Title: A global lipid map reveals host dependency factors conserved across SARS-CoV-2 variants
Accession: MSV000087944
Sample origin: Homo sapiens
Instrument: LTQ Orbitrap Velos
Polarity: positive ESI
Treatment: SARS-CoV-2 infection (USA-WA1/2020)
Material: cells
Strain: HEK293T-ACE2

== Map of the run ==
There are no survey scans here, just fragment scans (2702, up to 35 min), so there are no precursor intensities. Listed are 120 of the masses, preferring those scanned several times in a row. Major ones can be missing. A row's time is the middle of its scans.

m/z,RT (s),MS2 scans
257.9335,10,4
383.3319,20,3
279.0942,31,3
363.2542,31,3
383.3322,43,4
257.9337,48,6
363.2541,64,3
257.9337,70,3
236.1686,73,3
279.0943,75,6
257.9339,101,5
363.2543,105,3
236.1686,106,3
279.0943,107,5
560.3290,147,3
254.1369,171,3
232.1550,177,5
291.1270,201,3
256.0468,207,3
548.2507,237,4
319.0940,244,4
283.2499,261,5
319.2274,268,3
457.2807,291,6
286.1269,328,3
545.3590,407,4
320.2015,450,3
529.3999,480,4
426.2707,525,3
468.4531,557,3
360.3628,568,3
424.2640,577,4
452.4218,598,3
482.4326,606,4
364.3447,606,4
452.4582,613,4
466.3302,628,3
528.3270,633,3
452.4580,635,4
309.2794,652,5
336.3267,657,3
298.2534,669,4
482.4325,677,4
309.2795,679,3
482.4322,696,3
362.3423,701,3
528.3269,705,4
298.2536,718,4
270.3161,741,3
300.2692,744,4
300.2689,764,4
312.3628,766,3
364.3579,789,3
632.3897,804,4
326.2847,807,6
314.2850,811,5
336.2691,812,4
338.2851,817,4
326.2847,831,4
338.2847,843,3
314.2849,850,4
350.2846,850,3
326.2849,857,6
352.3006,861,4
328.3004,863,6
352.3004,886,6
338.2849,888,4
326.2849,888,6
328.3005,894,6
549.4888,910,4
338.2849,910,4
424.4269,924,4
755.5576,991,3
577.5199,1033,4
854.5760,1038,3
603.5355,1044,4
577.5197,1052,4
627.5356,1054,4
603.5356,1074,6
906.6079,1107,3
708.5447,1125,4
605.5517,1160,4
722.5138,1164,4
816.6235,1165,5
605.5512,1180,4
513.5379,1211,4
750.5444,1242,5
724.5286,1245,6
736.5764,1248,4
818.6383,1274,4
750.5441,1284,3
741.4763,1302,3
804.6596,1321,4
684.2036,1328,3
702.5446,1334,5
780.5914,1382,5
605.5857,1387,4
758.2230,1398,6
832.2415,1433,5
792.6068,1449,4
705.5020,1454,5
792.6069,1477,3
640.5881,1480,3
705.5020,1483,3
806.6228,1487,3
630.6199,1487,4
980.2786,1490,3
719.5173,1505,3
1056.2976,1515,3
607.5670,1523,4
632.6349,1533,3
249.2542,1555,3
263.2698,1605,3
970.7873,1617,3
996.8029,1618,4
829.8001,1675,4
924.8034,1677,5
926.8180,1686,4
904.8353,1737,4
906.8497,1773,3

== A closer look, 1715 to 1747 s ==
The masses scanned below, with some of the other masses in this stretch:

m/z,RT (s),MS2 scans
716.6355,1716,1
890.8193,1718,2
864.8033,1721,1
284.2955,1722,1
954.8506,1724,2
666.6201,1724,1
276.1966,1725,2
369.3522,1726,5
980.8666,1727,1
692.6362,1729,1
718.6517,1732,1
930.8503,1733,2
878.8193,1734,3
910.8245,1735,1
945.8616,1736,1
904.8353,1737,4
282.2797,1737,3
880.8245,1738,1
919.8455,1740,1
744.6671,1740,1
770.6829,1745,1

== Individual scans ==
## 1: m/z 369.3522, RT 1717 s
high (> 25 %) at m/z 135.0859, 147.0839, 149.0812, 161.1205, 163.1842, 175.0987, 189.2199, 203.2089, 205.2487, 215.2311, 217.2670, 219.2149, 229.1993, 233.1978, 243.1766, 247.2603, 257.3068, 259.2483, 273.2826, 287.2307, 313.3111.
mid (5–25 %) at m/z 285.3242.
Ion formula C27H45+; adduct and structure open. This scan alone may not settle the call. Some main peaks are unassigned, so the spectrum may be mixed.

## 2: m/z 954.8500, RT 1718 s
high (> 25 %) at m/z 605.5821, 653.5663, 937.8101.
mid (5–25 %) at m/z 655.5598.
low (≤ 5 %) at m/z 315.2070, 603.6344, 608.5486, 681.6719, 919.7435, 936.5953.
Ion formula C61H112NO6+; adduct and structure open.

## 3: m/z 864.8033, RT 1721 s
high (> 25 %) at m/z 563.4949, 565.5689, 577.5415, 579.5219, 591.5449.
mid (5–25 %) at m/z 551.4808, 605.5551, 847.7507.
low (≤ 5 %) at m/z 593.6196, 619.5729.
Ion formula C54H106NO6+; adduct and structure open. This scan alone may not settle the call.

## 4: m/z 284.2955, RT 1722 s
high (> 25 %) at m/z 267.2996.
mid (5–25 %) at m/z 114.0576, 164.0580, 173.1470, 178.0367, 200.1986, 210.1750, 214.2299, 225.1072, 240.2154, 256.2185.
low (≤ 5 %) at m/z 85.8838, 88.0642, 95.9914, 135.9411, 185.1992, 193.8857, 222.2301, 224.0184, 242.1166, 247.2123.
Tentative composition C18H38NO+. Some main peaks are unassigned, so the spectrum may be mixed.

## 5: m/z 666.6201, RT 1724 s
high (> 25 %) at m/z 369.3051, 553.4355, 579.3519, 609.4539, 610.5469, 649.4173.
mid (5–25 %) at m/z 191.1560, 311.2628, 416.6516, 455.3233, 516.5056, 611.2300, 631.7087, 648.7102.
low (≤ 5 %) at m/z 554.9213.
Tentative composition C45H80NO2+. This scan alone may not settle the call.

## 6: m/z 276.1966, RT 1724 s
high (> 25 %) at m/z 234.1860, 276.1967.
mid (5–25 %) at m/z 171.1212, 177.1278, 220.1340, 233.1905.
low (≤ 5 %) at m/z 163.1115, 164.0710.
Ion formula C17H26NO2+; adduct and structure open.
Peak assignments:
276.1967 C17H26NO2+ (precursor)
234.1860 C15H24NO+ (loss of C2H2O)
233.1905 C16H25O+ (loss of HNCO)
220.1340 C13H18NO2+ (loss of C4H8)
177.1278 C12H17O+ (loss of C5H9NO)

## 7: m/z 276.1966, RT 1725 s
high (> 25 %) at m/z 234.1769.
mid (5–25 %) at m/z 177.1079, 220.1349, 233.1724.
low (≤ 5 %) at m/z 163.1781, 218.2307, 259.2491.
Ion formula C17H26NO2+; adduct and structure open. This scan alone may not settle the call. Some main peaks are unassigned, so the spectrum may be mixed.

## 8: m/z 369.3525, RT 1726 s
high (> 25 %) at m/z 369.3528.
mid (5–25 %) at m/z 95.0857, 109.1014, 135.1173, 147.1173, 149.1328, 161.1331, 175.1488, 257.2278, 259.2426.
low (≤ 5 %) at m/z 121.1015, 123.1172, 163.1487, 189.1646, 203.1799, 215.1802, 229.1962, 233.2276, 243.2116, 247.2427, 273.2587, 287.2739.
Ion formula C27H45+; adduct and structure open.
Peak assignments:
369.3528 C27H45+ (precursor)
287.2739 C21H35+ (loss of C6H10)
273.2587 C20H33+ (loss of C7H12)
259.2426 C19H31+ (loss of C8H14)
257.2278 C19H29+ (loss of C8H16)
247.2427 C18H31+ (loss of C9H14)
243.2116 C18H27+ (loss of C9H18)
233.2276 C17H29+ (loss of C10H16)
229.1962 C17H25+ (loss of C10H20)
215.1802 C16H23+ (loss of C11H22)
203.1799 C15H23+ (loss of C12H22)
189.1646 C14H21+ (loss of C13H24)
175.1488 C13H19+ (loss of C14H26)
163.1487 C12H19+
161.1331 C12H17+
149.1328 C11H17+
147.1173 C11H15+
135.1173 C10H15+
123.1172 C9H15+
121.1015 C9H13+
109.1014 C8H13+
95.0857 C7H11+

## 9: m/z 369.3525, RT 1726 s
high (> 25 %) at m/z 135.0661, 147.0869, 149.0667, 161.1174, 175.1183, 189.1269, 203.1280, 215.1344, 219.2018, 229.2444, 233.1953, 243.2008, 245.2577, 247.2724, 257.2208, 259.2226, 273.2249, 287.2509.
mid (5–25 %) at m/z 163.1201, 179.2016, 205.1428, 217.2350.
Ion formula C27H45+; adduct and structure open. This scan alone may not settle the call. Some main peaks are unassigned, so the spectrum may be mixed.

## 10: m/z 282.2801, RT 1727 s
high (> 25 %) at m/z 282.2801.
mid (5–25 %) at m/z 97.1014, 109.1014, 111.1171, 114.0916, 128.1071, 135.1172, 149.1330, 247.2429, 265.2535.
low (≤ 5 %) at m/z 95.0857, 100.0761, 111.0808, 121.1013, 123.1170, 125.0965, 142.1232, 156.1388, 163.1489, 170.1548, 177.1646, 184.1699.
A weak lead: FA 18:1 amide, C18H35NO, [M+H]+.
Peak assignments:
282.2801 C18H36NO+ (precursor)
265.2535 C18H33O+ (loss of NH3)
247.2429 C18H31+ (loss of H2O + NH3)
184.1699 C11H22NO+ (loss of C7H14)
170.1548 C10H20NO+ (loss of C8H16)
156.1388 C9H18NO+ (loss of C9H18)
149.1330 C11H17+
142.1232 C8H16NO+ (loss of C10H20)
135.1172 C10H15+
128.1071 C7H14NO+ (loss of C11H22)
125.0965 C8H13O+ (loss of C10H23N)
123.1170 C9H15+ (loss of C9H21NO)
121.1013 C9H13+
114.0916 C6H12NO+ (loss of C12H24)
111.1171 C8H15+ (loss of C10H21NO)
111.0808 C7H11O+ (loss of C11H25N)
109.1014 C8H13+ (loss of C10H23NO)
100.0761 C5H10NO+ (loss of C13H26)
97.1014 C7H13+ (loss of C11H23NO)
95.0857 C7H11+ (loss of C11H25NO)

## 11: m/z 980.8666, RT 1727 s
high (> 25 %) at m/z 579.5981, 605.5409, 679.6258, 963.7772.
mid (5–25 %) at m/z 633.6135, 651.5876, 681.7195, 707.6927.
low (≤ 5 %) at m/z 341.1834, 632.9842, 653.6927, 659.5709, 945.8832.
Tentative composition C63H114NO6+.

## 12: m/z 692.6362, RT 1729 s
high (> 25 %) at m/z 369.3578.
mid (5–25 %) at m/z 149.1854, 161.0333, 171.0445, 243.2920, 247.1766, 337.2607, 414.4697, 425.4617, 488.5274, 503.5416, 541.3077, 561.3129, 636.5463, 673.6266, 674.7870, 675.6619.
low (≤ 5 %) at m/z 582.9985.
Tentative composition C47H82NO2+.

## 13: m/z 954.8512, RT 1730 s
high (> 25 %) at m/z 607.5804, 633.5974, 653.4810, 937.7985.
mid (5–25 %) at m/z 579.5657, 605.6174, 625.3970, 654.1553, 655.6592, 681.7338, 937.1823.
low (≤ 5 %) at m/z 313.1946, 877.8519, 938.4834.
Tentative composition C61H112NO6+. Some main peaks are unassigned, so the spectrum may be mixed.

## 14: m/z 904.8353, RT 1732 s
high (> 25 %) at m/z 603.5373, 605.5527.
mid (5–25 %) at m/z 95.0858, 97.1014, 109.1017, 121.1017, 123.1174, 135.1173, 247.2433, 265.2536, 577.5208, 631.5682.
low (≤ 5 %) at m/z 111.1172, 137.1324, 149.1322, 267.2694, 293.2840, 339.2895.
Lipid: TG 54:2 (C57H106O6, [M+NH4]+).
Peak assignments:
631.5682 C41H75O4+
605.5527 C39H73O4+
603.5373 C39H71O4+
577.5208 C37H69O4+
265.2536 C18H33O+
247.2433 C18H31+
135.1173 C10H15+
123.1174 C9H15+
121.1017 C9H13+
111.1172 C8H15+
109.1017 C8H13+
97.1014 C7H13+
95.0858 C7H11+

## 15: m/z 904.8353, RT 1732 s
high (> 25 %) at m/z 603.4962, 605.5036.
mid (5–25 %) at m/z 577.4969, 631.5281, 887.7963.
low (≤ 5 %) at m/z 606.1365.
Ion formula C57H110NO6+; adduct and structure open.
Peak assignments:
605.5036 C37H67NO5+•

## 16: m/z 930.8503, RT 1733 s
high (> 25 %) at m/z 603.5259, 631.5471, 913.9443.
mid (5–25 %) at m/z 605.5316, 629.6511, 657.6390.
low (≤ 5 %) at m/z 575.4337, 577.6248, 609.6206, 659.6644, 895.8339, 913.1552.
Ion formula C59H112NO6+; adduct and structure open.

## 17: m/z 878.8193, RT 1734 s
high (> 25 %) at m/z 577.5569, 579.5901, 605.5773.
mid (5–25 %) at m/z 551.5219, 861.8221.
Tentative composition C55H108NO6+.
Peak assignments:
577.5569 C38H73O3+

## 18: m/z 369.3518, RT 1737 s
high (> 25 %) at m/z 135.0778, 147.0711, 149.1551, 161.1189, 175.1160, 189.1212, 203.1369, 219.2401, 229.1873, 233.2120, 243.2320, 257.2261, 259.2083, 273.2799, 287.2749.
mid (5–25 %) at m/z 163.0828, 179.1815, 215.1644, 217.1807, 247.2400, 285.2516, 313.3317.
Ion formula C27H45+; adduct and structure open. This scan alone may not settle the call. Some main peaks are unassigned, so the spectrum may be mixed.

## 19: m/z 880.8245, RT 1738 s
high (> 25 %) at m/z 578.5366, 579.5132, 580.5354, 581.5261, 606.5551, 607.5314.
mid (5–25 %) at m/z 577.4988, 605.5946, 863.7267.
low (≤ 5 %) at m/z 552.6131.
Ion formula C55H108NO6+; adduct and structure open. The selected precursor is its M+2 isotope peak.

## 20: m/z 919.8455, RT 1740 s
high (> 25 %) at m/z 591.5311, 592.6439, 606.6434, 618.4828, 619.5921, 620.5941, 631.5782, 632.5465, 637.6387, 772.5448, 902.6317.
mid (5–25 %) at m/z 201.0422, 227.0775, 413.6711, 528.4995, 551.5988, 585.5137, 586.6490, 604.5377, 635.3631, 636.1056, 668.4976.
Tentative composition C57H111N2O6+. Another ion of the same compound would help confirm this.

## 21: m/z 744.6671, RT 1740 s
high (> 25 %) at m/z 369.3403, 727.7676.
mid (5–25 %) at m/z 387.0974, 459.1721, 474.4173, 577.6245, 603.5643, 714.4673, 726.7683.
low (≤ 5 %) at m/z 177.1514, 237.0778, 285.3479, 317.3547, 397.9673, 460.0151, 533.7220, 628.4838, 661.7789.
Tentative composition C51H86NO2+. This scan alone may not settle the call.
Peak assignments:
369.3403 C26H43N+•

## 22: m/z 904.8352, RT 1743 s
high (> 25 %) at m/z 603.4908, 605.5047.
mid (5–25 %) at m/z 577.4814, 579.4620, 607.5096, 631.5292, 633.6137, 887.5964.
Ion formula C57H110NO6+; adduct and structure open. This scan alone may not settle the call. Some main peaks are unassigned, so the spectrum may be mixed.

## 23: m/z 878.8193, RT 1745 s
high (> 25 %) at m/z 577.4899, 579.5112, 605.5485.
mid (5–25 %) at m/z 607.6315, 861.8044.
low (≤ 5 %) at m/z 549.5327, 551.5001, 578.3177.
Tentative composition C55H108NO6+. Some main peaks are unassigned, so the spectrum may be mixed.

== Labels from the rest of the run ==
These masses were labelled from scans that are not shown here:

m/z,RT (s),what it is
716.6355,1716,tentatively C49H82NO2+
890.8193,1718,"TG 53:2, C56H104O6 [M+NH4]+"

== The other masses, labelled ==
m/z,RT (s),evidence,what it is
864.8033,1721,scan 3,probably C54H106NO6+
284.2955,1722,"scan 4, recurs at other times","tentatively C18H38NO+ (the spectrum may be mixed) (perhaps background, or a peak's tail)"
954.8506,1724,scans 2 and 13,probably C61H112NO6+
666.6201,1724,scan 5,tentatively C45H80NO2+
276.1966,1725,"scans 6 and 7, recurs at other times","C17H26NO2+ (perhaps background, or a peak's tail)"
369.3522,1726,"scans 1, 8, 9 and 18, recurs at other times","probably C27H45+ (the spectrum may be mixed) (perhaps background, or a peak's tail)"
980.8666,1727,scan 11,tentatively C63H114NO6+
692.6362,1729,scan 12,tentatively C47H82NO2+
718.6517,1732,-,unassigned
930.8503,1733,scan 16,probably C59H112NO6+
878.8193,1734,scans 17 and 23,tentatively C55H108NO6+
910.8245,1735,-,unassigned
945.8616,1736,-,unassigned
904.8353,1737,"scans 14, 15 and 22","TG 54:2, C57H106O6 [M+NH4]+"
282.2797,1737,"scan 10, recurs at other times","tentatively FA 18:1 amide, C18H35NO [M+H]+, usually a lab contaminant (perhaps background, or a peak's tail)"
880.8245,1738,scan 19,perhaps an isotope peak of C55H108NO6+
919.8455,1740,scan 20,tentatively C57H111N2O6+
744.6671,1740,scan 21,tentatively C51H86NO2+
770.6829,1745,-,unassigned